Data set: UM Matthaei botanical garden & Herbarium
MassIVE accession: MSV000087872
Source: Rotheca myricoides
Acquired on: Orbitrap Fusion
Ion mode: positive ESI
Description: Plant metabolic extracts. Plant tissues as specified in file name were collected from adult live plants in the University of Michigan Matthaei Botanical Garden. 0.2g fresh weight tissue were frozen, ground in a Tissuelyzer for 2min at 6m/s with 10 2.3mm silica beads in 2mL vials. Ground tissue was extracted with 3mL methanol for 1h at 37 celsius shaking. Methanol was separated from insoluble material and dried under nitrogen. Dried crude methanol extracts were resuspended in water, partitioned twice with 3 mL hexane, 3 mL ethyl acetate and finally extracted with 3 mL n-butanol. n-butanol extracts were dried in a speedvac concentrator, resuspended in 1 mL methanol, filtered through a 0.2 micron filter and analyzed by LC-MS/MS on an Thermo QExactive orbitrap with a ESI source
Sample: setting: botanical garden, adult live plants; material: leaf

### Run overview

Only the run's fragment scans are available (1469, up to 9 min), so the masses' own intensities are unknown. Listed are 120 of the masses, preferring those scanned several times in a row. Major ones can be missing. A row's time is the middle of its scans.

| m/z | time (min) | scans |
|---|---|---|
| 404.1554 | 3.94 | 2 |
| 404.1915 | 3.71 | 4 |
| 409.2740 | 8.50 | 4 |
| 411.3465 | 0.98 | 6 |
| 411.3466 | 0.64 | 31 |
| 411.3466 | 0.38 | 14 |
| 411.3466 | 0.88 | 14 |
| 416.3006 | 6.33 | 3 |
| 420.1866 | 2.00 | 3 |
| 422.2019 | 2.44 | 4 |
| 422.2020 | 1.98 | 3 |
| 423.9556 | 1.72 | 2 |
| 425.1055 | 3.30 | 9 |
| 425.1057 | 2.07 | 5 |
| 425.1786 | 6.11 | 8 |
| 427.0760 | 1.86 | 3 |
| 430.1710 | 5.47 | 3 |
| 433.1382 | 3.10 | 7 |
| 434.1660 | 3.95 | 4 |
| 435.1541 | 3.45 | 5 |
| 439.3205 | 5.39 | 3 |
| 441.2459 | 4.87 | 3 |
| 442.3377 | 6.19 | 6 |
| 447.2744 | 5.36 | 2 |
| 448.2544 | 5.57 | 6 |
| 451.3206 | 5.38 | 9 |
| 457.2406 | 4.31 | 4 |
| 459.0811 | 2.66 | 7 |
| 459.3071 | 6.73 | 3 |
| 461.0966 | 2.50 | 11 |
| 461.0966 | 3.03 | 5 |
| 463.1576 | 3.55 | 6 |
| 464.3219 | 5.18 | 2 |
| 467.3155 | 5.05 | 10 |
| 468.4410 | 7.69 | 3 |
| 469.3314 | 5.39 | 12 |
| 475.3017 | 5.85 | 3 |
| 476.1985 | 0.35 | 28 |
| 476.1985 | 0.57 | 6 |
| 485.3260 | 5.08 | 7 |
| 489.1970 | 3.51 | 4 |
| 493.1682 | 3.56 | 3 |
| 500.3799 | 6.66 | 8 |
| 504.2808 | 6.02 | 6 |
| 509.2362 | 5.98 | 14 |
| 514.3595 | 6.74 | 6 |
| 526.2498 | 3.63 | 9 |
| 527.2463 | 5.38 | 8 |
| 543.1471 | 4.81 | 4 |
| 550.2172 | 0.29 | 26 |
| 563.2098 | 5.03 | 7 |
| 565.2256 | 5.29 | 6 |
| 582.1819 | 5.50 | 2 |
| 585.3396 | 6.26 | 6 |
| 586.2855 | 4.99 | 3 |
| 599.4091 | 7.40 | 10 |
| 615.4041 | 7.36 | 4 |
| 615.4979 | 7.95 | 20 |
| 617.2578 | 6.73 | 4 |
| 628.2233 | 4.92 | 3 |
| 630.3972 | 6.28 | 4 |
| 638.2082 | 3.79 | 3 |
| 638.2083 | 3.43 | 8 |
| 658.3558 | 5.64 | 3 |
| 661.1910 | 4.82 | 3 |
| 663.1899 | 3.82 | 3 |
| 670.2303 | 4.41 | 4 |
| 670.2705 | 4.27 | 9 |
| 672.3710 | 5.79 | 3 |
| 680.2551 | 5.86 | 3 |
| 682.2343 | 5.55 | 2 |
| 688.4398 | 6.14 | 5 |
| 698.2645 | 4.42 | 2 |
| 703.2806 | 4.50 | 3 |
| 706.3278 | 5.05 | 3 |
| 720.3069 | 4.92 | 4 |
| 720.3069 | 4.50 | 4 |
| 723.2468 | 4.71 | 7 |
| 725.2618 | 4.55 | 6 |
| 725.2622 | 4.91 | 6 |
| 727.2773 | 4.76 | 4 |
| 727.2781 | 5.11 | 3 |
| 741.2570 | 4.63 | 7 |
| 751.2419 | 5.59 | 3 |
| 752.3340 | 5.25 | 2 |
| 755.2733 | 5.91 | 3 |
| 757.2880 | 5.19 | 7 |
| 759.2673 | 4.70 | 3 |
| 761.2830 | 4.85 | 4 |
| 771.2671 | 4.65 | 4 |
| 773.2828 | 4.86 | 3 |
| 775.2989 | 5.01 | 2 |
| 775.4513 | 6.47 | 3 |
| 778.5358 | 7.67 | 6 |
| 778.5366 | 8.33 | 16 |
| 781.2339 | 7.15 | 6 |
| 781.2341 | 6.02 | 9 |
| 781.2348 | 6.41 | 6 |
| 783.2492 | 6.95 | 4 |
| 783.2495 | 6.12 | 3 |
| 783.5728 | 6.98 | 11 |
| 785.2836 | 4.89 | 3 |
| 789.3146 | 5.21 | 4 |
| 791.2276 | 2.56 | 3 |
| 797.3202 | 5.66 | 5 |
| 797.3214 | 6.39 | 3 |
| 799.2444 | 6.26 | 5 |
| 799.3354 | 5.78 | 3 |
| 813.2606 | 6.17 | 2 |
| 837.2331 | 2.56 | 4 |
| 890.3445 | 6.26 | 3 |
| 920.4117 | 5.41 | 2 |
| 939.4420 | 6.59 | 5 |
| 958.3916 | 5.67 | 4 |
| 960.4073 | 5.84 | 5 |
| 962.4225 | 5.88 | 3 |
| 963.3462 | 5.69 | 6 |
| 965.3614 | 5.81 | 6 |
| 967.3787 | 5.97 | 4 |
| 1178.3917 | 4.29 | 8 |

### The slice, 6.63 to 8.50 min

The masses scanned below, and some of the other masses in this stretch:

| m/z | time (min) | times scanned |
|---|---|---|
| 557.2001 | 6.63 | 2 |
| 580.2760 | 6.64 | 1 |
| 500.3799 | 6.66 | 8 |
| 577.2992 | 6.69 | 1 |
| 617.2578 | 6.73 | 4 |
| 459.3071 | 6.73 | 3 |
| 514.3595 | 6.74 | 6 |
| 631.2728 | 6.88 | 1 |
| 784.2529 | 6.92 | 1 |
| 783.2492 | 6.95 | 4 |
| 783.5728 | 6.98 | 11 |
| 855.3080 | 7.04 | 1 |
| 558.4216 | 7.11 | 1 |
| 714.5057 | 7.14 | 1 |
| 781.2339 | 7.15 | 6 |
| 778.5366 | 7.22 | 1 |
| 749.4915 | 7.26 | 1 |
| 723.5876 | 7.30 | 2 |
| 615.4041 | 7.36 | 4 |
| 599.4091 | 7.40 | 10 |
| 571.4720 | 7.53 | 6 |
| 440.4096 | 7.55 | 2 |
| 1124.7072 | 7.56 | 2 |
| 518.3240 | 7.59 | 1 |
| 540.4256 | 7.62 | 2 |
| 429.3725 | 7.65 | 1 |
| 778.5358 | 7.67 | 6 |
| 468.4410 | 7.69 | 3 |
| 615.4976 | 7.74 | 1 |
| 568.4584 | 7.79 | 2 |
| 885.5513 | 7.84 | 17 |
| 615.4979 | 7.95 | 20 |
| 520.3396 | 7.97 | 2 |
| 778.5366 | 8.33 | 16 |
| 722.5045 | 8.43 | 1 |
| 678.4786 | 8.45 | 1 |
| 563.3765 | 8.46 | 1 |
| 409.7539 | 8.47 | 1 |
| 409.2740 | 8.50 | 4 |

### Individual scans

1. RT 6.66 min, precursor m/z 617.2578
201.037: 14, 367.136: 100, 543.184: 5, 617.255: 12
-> C30H42NaO12+; most likely C30H42O12 as [M+Na]+. No structure assigned. Confidence 0.91.
Peak assignments: 201.037: C6H10NaO6+ | 367.136: C16H24NaO8+ | 543.184: C26H32NaO11+ | 617.255: precursor

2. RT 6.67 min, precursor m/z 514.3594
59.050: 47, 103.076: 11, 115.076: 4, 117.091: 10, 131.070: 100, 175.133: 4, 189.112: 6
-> C24H52NO10+; most likely C24H48O10 as [M+NH4]+. No structure assigned. Confidence 0.98.
Peak assignments: 59.050: C3H7O+ | 103.076: C5H11O2+ | 117.091: C6H13O2+ | 131.070: C6H11O3+ | 189.112: C9H17O4+
Candidates for C24H48O10 [M+NH4]+, with the chance of each: CC(O)COC(C)COC(C)COC(C)COC(C)COC(C)COC(C)COC(C)C(=O)O (in silico) (0.16) | CC(O)COC(C)COC(C)COC(C)C(=O)OC(C)COC(C)COC(C)COC(C)CO (0.08) | CC(O)COC(C)COC(C)COC(C)COC(C)COC(C)COC(C)COCCC(=O)O (0.04) | something else (0.72)

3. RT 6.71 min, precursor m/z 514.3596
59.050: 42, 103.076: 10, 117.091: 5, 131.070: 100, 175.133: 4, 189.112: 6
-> C24H52NO10+; most likely C24H48O10 as [M+NH4]+. No structure assigned. Confidence 0.98.
Peak assignments: 59.050: C3H7O+ | 103.076: C5H11O2+ | 117.091: C6H13O2+ | 131.070: C6H11O3+ | 175.133: C9H19O3+ | 189.112: C9H17O4+
Candidates for C24H48O10 [M+NH4]+, with the chance of each: CC(O)COC(C)COC(C)COC(C)COC(C)COC(C)COC(C)COC(C)C(=O)O (in silico) (0.16) | CC(O)COC(C)COC(C)COC(C)C(=O)OC(C)COC(C)COC(C)COC(C)CO (0.08) | CC(O)COC(C)COC(C)COC(C)COC(C)COC(C)COC(C)COCCC(=O)O (0.04) | something else (0.72)

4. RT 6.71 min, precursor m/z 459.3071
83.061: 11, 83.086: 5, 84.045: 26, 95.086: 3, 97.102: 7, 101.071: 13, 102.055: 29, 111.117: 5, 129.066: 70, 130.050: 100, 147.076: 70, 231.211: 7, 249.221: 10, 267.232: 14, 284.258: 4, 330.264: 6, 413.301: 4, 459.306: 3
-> C23H43N2O7+; most likely C23H42N2O7 as [M+H]+. No structure assigned. Confidence 0.99.
Peak assignments: 83.061: C4H7N2+ | 83.086: C6H11+ | 84.045: C4H6NO+ | 97.102: C7H13+ | 101.071: C4H9N2O+ | 102.055: C4H8NO2+ | 111.117: C8H15+ | 129.066: C5H9N2O2+ | 130.050: C5H8NO3+ | 147.076: C5H11N2O3+ | 231.211: C17H27+ | 249.221: C17H29O+ | 267.232: C17H31O2+ | 330.264: C18H36NO4+ | 413.301: C22H41N2O5+ | 459.306: precursor

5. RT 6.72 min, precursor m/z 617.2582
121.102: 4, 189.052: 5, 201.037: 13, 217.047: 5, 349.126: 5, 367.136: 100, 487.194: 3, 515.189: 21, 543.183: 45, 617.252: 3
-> C30H42NaO12+; most likely C30H42O12 as [M+Na]+. No structure assigned. Confidence 0.90.
Peak assignments: 189.052: C9H10NaO3+ | 201.037: C6H10NaO6+ | 217.047: C10H10NaO4+ | 349.126: C16H22NaO7+ | 367.136: C16H24NaO8+ | 515.189: C25H32NaO10+ | 543.183: C26H32NaO11+ | 617.252: precursor

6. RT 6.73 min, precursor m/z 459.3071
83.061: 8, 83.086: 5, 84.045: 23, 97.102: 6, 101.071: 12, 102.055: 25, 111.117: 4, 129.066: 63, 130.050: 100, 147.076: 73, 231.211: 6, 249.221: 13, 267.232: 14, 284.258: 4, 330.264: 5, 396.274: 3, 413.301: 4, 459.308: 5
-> C23H43N2O7+; most likely C23H42N2O7 as [M+H]+. No structure assigned. Confidence 0.99.
Peak assignments: 83.061: C4H7N2+ | 83.086: C6H11+ | 84.045: C4H6NO+ | 97.102: C7H13+ | 101.071: C4H9N2O+ | 102.055: C4H8NO2+ | 111.117: C8H15+ | 129.066: C5H9N2O2+ | 130.050: C5H8NO3+ | 147.076: C5H11N2O3+ | 231.211: C17H27+ | 249.221: C17H29O+ | 267.232: C17H31O2+ | 330.264: C18H36NO4+ | 459.308: precursor

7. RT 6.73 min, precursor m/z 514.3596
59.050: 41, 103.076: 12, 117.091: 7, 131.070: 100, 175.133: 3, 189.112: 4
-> C24H52NO10+; most likely C24H48O10 as [M+NH4]+. No structure assigned. Confidence 0.98.
Peak assignments: 59.050: C3H7O+ | 103.076: C5H11O2+ | 117.091: C6H13O2+ | 131.070: C6H11O3+ | 189.112: C9H17O4+
Candidates for C24H48O10 [M+NH4]+, with the chance of each: CC(O)COC(C)COC(C)COC(C)COC(C)COC(C)COC(C)COC(C)C(=O)O (in silico) (0.16) | CC(O)COC(C)COC(C)COC(C)C(=O)OC(C)COC(C)COC(C)COC(C)CO (0.08) | CC(O)COC(C)COC(C)COC(C)COC(C)COC(C)COC(C)COCCC(=O)O (0.04) | something else (0.72)

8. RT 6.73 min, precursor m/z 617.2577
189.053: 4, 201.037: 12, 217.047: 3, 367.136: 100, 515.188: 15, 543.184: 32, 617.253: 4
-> C30H42NaO12+; most likely C30H42O12 as [M+Na]+. No structure assigned. Confidence 0.91.
Peak assignments: 201.037: C6H10NaO6+ | 367.136: C16H24NaO8+ | 515.188: C25H32NaO10+ | 543.184: C26H32NaO11+ | 617.253: precursor

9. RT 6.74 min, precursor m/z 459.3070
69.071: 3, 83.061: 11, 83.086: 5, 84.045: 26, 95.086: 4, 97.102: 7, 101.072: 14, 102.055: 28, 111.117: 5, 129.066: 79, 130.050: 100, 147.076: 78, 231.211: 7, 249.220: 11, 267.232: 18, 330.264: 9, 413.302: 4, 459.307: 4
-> C23H43N2O7+; most likely C23H42N2O7 as [M+H]+. No structure assigned. Confidence 0.99.
Peak assignments: 83.061: C4H7N2+ | 83.086: C6H11+ | 84.045: C4H6NO+ | 95.086: C7H11+ | 97.102: C7H13+ | 101.072: C4H9N2O+ | 102.055: C4H8NO2+ | 111.117: C8H15+ | 129.066: C5H9N2O2+ | 130.050: C5H8NO3+ | 147.076: C5H11N2O3+ | 231.211: C17H27+ | 249.220: C17H29O+ | 267.232: C17H31O2+ | 330.264: C18H36NO4+ | 459.307: precursor

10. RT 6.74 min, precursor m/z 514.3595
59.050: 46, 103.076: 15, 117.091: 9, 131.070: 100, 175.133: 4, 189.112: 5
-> C24H52NO10+; most likely C24H48O10 as [M+NH4]+. No structure assigned. Confidence 0.98.
Peak assignments: 59.050: C3H7O+ | 103.076: C5H11O2+ | 117.091: C6H13O2+ | 131.070: C6H11O3+ | 189.112: C9H17O4+
Candidates for C24H48O10 [M+NH4]+, with the chance of each: CC(O)COC(C)COC(C)COC(C)COC(C)COC(C)COC(C)COC(C)C(=O)O (in silico) (0.16) | CC(O)COC(C)COC(C)COC(C)C(=O)OC(C)COC(C)COC(C)COC(C)CO (0.08) | CC(O)COC(C)COC(C)COC(C)COC(C)COC(C)COC(C)COCCC(=O)O (0.04) | something else (0.72)

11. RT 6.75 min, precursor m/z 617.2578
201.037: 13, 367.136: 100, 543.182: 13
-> C30H42NaO12+; most likely C30H42O12 as [M+Na]+. No structure assigned. Confidence 0.91.
Peak assignments: 201.037: C6H10NaO6+ | 367.136: C16H24NaO8+ | 543.182: C26H32NaO11+

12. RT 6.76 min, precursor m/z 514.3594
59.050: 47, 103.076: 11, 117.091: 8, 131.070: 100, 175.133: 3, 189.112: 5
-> C24H52NO10+; most likely C24H48O10 as [M+NH4]+. No structure assigned. Confidence 0.98.
Peak assignments: 59.050: C3H7O+ | 103.076: C5H11O2+ | 117.091: C6H13O2+ | 131.070: C6H11O3+ | 189.112: C9H17O4+
Candidates for C24H48O10 [M+NH4]+, with the chance of each: CC(O)COC(C)COC(C)COC(C)COC(C)COC(C)COC(C)COC(C)C(=O)O (in silico) (0.16) | CC(O)COC(C)COC(C)COC(C)C(=O)OC(C)COC(C)COC(C)COC(C)CO (0.08) | CC(O)COC(C)COC(C)COC(C)COC(C)COC(C)COC(C)COCCC(=O)O (0.04) | something else (0.72)

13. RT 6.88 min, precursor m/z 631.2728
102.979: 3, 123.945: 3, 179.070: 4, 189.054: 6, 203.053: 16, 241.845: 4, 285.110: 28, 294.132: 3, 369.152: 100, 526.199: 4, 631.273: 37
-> Best ion formula, uncertain: C31H44NaO12+. Confidence 0.70.
Peak assignments: 189.054: C11H9O3+ | 203.053: C6H12NaO6+ | 285.110: C15H18NaO4+ | 369.152: C16H26NaO8+ | 631.273: precursor

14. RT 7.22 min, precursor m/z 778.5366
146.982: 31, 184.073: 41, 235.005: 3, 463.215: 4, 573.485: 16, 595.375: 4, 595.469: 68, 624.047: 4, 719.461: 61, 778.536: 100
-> Best ion formula, uncertain: C42H78NNaO8P+. Confidence 0.51. Likely class: Glycerophospholipids.
Peak assignments: 146.982: C2H5NaO4P+ | 573.485: C35H66NaO4+ | 719.461: C39H69NaO8P+ | 778.536: precursor

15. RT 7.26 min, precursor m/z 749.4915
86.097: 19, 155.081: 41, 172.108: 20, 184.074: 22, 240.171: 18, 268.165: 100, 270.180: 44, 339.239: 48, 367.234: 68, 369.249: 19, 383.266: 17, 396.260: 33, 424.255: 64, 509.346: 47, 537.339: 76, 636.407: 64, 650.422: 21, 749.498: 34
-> By mass alone: 86.097 C5H12N+. No formula scored well. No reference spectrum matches.

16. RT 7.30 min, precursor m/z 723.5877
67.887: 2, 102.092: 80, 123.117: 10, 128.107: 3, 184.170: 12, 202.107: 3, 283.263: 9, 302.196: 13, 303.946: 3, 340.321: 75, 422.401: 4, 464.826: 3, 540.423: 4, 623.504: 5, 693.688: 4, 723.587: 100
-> C42H79N2O7+; most likely C42H78N2O7 as [M+H]+. No structure assigned. Confidence 0.76.
Peak assignments: 102.092: C5H12NO+ | 123.117: C9H15+ | 184.170: C11H22NO+ | 283.263: C18H35O2+ | 302.196: C15H28NO5+ | 340.321: C21H42NO2+ | 422.401: C27H52NO2+ | 623.504: C41H67O4+ | 723.587: precursor
Candidates for C42H78N2O7 [M+H]+, with the chance of each: CCCCCCCCCCCCCCCC(=O)OCCN1C(C)(C)CC(OC(=O)CCC(=O)OC2CC(C)(C)N(CCO)C(C)(C)C2)CC1(C)C (in silico) (0.19) | something else (0.81)

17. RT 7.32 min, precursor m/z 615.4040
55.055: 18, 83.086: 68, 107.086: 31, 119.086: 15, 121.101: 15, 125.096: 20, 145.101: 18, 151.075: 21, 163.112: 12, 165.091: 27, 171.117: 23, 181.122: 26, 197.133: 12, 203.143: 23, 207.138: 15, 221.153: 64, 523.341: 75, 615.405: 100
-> Best ion formula, uncertain: C40H55O5+. Confidence 0.67.
Peak assignments: 55.055: C4H7+ | 83.086: C6H11+ | 107.086: C8H11+ | 119.086: C9H11+ | 121.101: C9H13+ | 125.096: C8H13O+ | 145.101: C11H13+ | 151.075: C9H11O2+ | 163.112: C11H15O+ | 165.091: C10H13O2+ | 171.117: C13H15+ | 181.122: C11H17O2+ | 197.133: C15H17+ | 203.143: C14H19O+ | 207.138: C13H19O2+ | 221.153: C14H21O2+ | 523.341: C33H47O5+ | 615.405: precursor

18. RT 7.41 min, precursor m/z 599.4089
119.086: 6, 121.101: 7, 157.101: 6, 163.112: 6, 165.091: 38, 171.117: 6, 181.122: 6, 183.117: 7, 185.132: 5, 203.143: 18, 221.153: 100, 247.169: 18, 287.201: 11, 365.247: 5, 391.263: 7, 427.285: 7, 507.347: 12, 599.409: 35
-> Best ion formula, uncertain: C40H55O4+. Confidence 0.81.
Peak assignments: 119.086: C9H11+ | 121.101: C9H13+ | 157.101: C12H13+ | 163.112: C11H15O+ | 165.091: C10H13O2+ | 171.117: C13H15+ | 181.122: C11H17O2+ | 183.117: C14H15+ | 185.132: C14H17+ | 203.143: C14H19O+ | 221.153: C14H21O2+ | 247.169: C16H23O2+ | 287.201: C19H27O2+ | 365.247: C25H33O2+ | 391.263: C27H35O2+ | 427.285: C27H39O4+ | 507.347: C33H47O4+ | 599.409: precursor

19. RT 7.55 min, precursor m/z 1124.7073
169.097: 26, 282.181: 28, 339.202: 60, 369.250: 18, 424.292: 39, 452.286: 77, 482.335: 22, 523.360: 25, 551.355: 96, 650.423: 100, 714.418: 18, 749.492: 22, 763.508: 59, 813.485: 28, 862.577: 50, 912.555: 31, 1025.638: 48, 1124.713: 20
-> Tentatively the lipid PC 18:0;O (C26H52NO9P, [2M+NH4]+). This ion alone may not settle the call. Confidence 0.70.
Peak assignments: 169.097: C8H13N2O2+ | 282.181: C14H24N3O3+ | 1025.638: C47H99N2O17P2+ | 1124.713: precursor

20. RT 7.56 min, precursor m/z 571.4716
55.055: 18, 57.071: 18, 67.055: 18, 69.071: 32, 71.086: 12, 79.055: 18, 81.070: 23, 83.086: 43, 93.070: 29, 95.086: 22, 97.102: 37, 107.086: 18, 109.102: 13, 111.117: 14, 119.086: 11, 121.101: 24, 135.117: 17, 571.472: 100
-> Best ion formula, uncertain: C37H63O4+.
Peak assignments: 55.055: C4H7+ | 57.071: C4H9+ | 67.055: C5H7+ | 69.071: C5H9+ | 71.086: C5H11+ | 79.055: C6H7+ | 81.070: C6H9+ | 83.086: C6H11+ | 93.070: C7H9+ | 95.086: C7H11+ | 97.102: C7H13+ | 107.086: C8H11+ | 109.102: C8H13+ | 111.117: C8H15+ | 119.086: C9H11+ | 121.101: C9H13+ | 135.117: C10H15+ | 571.472: precursor

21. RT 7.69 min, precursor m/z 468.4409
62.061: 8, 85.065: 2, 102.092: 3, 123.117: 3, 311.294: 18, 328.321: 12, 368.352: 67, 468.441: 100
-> Likely CCCCCCCCCCCCCCCCCC(=O)OCCN1C(C)(C)CC(O)CC1(C)C or a close isomer (C29H57NO3, [M+H]+). Confidence 0.71.
Peak assignments: 62.061: C2H8NO+ | 102.092: C5H12NO+ | 123.117: C9H15+ | 311.294: C20H39O2+ | 328.321: C20H42NO2+ | 368.352: C23H46NO2+ | 468.441: precursor

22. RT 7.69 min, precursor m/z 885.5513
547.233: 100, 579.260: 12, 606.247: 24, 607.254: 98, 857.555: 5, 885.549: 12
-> [M+H]+ of C55H72N4O6; a weak lead is Pheophytin-b, C=Cc1c(C)c2cc3nc(c4c5[nH]c(cc6nc(cc1[nH]2)C(C=O)=C6CC)c(C)c5C(=O)C4C(=O)OC)C(CCC(=O)OCC=C(C)CCCC(C)CCCC(C)CCCC(C)C)C3C or something close to it. Confidence 0.67.
Peak assignments: 547.233: C33H31N4O4+ | 579.260: C34H35N4O5+ | 606.247: C35H34N4O6+• | 607.254: C35H35N4O6+ | 857.555: C54H73N4O5+ | 885.549: precursor

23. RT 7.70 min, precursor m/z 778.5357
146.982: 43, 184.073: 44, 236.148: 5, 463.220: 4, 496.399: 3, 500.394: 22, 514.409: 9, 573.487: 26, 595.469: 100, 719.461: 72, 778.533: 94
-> Best ion formula, uncertain: C42H78NNaO8P+. Confidence 0.51.
Peak assignments: 146.982: C2H5NaO4P+ | 236.148: C10H22NO5+ | 719.461: C39H69NaO8P+ | 778.533: precursor

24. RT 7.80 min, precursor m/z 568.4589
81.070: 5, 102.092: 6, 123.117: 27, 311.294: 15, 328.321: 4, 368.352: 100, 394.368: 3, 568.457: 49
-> C33H62NO6+; most likely C33H61NO6 as [M+H]+. No structure assigned. A better scan would help confirm this. Confidence 0.91.
Peak assignments: 81.070: C6H9+ | 102.092: C5H12NO+ | 123.117: C9H15+ | 311.294: C20H39O2+ | 368.352: C23H46NO2+ | 568.457: precursor
Candidates for C33H61NO6 [M+H]+, with the chance of each: CCCCCCCCCCCCCCCCCC(=O)OCCN1C(C)(C)CC(OC(=O)CCC(=O)O)CC1(C)C (in silico) (0.20) | something else (0.80)

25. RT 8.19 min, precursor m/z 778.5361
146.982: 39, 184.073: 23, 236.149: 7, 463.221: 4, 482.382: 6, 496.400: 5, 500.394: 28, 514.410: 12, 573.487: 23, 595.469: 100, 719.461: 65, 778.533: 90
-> Best ion formula, uncertain: C42H78NNaO8P+. Confidence 0.51.
Peak assignments: 146.982: C2H5NaO4P+ | 236.149: C10H22NO5+ | 719.461: C39H69NaO8P+ | 778.533: precursor

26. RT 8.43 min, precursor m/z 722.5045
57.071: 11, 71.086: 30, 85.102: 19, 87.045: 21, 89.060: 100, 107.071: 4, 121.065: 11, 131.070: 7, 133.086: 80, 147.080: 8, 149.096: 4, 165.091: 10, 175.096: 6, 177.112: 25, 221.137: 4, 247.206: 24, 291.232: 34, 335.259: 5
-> [M+NH4]+ of C37H68O12; a weak lead is CCCCCCCCCc1ccc(OCCOCCOCCOCCOCCOCCOCCOCCOCCOCCOCCO)cc1 or something close to it. Confidence 0.53.
Peak assignments: 57.071: C4H9+ | 71.086: C5H11+ | 85.102: C6H13+ | 87.045: C4H7O2+ | 89.060: C4H9O2+ | 107.071: C4H11O3+ | 121.065: C8H9O+ | 131.070: C6H11O3+ | 133.086: C6H13O3+ | 147.080: C10H11O+ | 165.091: C10H13O2+ | 175.096: C8H15O4+ | 177.112: C8H17O4+ | 247.206: C17H27O+ | 291.232: C19H31O2+ | 335.259: C21H35O3+
Candidates for C37H68O12 [M+NH4]+, with the chance of each: CCCCCCCCCc1ccc(OCCOCCOCCOCCOCCOCCOCCOCCOCCOCCOCCO)cc1 (0.37) | CCCCCCC(C)(C)c1ccc(OCCOCCOCCOCCOCCOCCOCCOCCOCCOCCOCCO)cc1 (0.11) | CCC(C)CCC(CC)c1ccc(OCCOCCOCCOCCOCCOCCOCCOCCOCCOCCOCCO)cc1 (0.06) | something else (0.46)

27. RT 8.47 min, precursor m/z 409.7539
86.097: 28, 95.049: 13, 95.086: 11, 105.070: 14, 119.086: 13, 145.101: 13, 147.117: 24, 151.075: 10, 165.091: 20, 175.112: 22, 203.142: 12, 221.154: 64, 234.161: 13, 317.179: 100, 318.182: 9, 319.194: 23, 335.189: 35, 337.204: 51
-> By mass alone: 147.117 C11H15+, 145.101 C11H13+, 119.086 C9H11+, 105.070 C8H9+, 95.086 C7H11+, 95.049 C6H7O+, 86.097 C5H12N+. No formula scored well. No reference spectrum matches.

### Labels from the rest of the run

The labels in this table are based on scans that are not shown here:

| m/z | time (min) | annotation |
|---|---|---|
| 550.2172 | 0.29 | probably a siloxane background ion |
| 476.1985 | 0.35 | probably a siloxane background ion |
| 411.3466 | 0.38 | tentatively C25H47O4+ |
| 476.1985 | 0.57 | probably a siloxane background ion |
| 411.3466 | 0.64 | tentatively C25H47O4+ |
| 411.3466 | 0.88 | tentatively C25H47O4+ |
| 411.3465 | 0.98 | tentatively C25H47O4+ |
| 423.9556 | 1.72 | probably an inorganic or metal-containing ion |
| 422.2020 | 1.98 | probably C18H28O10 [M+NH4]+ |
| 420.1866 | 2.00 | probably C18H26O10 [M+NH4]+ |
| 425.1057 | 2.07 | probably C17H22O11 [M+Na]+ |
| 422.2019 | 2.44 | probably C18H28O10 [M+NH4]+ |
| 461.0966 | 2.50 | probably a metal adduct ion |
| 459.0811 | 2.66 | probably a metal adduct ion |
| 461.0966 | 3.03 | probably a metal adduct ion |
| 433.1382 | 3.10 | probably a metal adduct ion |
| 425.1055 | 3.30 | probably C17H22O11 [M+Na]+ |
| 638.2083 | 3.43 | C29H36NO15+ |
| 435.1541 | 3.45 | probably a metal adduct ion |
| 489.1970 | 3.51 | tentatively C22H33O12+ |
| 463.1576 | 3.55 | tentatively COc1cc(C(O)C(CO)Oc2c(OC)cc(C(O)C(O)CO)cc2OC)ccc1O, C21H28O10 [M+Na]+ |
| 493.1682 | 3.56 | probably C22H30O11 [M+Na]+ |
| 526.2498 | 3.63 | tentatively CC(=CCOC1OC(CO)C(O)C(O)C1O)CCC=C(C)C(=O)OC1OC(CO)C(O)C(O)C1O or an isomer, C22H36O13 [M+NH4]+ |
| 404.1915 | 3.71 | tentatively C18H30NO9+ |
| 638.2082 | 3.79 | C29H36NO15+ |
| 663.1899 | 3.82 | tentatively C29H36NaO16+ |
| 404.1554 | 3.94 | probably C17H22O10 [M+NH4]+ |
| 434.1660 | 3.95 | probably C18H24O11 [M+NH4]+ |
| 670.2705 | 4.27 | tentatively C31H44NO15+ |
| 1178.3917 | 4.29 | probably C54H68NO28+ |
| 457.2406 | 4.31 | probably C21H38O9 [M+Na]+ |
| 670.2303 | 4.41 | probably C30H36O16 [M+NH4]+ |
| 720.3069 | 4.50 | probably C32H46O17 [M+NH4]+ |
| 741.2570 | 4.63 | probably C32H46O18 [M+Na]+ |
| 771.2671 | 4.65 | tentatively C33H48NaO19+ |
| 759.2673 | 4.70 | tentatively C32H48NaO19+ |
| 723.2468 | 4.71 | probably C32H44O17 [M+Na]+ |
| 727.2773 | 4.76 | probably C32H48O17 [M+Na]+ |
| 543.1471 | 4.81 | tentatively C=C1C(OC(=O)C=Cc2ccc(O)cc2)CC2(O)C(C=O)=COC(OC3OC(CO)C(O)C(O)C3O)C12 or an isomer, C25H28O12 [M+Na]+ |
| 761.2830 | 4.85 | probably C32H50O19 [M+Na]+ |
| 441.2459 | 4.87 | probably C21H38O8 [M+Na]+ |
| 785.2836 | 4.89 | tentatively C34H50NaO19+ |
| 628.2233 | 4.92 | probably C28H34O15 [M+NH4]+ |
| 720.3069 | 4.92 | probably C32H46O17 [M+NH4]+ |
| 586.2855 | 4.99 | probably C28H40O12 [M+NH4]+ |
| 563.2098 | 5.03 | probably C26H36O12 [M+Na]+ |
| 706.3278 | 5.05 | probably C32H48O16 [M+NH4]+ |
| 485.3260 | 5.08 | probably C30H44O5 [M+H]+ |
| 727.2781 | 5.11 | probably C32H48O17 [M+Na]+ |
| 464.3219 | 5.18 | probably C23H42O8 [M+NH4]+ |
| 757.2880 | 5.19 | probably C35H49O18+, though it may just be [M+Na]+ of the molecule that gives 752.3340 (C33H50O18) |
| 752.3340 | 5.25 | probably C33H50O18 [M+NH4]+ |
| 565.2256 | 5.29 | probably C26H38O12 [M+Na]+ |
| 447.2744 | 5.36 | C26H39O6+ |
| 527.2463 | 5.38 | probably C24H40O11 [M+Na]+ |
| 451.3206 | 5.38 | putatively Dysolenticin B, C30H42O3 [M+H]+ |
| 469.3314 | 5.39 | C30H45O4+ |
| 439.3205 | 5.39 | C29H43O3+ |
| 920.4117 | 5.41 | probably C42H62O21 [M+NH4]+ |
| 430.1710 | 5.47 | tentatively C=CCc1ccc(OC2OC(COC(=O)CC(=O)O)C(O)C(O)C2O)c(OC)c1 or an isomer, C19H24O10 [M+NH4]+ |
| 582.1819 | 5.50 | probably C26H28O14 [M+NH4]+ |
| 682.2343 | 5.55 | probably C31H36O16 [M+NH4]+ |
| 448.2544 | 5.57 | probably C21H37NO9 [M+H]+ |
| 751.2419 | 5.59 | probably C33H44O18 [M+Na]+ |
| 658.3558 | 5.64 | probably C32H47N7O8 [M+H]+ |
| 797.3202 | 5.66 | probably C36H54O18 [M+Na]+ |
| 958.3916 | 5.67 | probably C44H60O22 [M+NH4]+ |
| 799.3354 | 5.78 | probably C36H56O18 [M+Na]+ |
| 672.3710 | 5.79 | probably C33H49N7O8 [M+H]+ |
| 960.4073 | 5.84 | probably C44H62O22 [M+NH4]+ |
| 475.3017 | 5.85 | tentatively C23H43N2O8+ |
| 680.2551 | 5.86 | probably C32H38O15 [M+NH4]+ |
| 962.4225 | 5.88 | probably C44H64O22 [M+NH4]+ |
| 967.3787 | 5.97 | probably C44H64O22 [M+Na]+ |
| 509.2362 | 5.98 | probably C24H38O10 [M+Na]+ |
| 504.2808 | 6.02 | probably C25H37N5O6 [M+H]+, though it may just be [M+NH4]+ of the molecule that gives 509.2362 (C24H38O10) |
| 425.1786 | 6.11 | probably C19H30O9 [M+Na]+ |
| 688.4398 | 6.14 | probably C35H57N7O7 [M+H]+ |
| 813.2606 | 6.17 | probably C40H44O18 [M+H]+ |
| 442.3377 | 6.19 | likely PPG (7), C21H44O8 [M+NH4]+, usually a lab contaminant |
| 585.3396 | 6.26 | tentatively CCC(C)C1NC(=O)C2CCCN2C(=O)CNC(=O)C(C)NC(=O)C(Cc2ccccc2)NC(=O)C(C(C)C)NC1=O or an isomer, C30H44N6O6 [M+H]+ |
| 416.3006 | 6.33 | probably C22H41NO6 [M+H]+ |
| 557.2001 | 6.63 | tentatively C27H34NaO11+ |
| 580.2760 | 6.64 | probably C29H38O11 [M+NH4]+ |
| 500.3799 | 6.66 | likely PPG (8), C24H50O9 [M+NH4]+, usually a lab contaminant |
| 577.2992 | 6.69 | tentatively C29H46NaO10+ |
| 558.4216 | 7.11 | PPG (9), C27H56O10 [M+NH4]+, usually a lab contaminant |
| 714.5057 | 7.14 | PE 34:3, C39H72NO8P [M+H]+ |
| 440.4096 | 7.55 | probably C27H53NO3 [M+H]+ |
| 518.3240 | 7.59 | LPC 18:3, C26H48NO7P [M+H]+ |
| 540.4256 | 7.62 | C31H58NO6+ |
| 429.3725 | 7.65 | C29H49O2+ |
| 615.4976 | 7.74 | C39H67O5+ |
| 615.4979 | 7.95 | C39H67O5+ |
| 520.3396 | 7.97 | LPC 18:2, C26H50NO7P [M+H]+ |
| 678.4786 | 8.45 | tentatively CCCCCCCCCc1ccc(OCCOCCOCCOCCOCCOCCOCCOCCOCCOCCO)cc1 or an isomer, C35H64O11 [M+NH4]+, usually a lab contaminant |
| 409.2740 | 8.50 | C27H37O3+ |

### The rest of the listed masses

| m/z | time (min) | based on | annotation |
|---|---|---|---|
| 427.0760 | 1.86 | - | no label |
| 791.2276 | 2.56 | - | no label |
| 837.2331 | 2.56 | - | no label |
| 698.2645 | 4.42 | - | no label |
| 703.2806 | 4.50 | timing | probably [M+H]+ of the molecule that gives 720.3069 (C32H46O17) |
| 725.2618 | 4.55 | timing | probably [M+Na]+ of the molecule that gives 720.3069 (C32H46O17) |
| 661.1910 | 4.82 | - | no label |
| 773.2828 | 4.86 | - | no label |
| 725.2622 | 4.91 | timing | probably [M+Na]+ of the molecule that gives 720.3069 (C32H46O17) |
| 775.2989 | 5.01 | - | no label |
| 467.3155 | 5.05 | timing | probably [M+H-H2O]+ of the molecule that gives 485.3260 (C30H44O5) |
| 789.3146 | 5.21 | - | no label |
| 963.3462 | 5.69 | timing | probably [M+Na]+ of the molecule that gives 958.3916 (C44H60O22) |
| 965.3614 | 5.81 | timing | probably [M+Na]+ of the molecule that gives 960.4073 (C44H62O22) |
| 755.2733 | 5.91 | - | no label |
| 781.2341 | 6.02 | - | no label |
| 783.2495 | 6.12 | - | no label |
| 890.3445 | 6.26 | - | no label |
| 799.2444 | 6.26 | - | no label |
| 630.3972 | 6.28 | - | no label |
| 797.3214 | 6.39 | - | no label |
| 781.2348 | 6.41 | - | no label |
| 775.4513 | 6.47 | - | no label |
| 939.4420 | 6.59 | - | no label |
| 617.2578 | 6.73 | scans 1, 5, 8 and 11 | probably C30H42O12 [M+Na]+ |
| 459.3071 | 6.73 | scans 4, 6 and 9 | probably C23H42N2O7 [M+H]+ |
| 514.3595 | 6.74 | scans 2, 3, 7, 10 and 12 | probably C24H48O10 [M+NH4]+ |
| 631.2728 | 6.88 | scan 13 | tentatively C31H44NaO12+ |
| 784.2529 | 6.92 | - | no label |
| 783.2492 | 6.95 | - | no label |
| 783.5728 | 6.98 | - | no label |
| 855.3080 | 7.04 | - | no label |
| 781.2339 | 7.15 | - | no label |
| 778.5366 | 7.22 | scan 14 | tentatively C42H78NNaO8P+ |
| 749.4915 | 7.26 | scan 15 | no label |
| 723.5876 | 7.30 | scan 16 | probably C42H78N2O7 [M+H]+ |
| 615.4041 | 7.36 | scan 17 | tentatively C40H55O5+ |
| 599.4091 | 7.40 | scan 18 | tentatively C40H55O4+ |
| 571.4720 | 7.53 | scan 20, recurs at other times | tentatively C37H63O4+ (perhaps background, or a peak's tail) |
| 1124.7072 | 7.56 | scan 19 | tentatively PC 18:0;O, C26H52NO9P [2M+NH4]+ |
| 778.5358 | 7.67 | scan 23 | tentatively C42H78NNaO8P+ |
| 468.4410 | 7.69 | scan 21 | likely CCCCCCCCCCCCCCCCCC(=O)OCCN1C(C)(C)CC(O)CC1(C)C or an isomer, C29H57NO3 [M+H]+, usually a lab contaminant |
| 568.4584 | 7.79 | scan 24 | probably C33H61NO6 [M+H]+ |
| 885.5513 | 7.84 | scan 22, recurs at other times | tentatively Pheophytin-b or an isomer, C55H72N4O6 [M+H]+ (perhaps background, or a peak's tail) |
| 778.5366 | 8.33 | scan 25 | tentatively C42H78NNaO8P+ |
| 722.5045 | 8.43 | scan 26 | tentatively CCCCCCCCCc1ccc(OCCOCCOCCOCCOCCOCCOCCOCCOCCOCCOCCO)cc1 or an isomer, C37H68O12 [M+NH4]+, usually a lab contaminant |
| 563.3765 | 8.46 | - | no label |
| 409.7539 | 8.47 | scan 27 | no label |

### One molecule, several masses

- At 4.50 min, 3 masses probably come from one molecule, C32H46O17: 720.3069 [M+NH4]+, 703.2806 [M+H]+ and 725.2618 [M+Na]+.
- At 4.92 min, 2 masses probably come from one molecule, C32H46O17: 720.3069 [M+NH4]+ and 725.2622 [M+Na]+.
- At 5.08 min, 2 masses probably come from one molecule, C30H44O5: 485.3260 [M+H]+ and 467.3155 [M+H-H2O]+.
- At 5.67 min, 2 masses probably come from one molecule, C44H60O22: 958.3916 [M+NH4]+ and 963.3462 [M+Na]+.
- At 5.84 min, 2 masses probably come from one molecule, C44H62O22: 960.4073 [M+NH4]+ and 965.3614 [M+Na]+.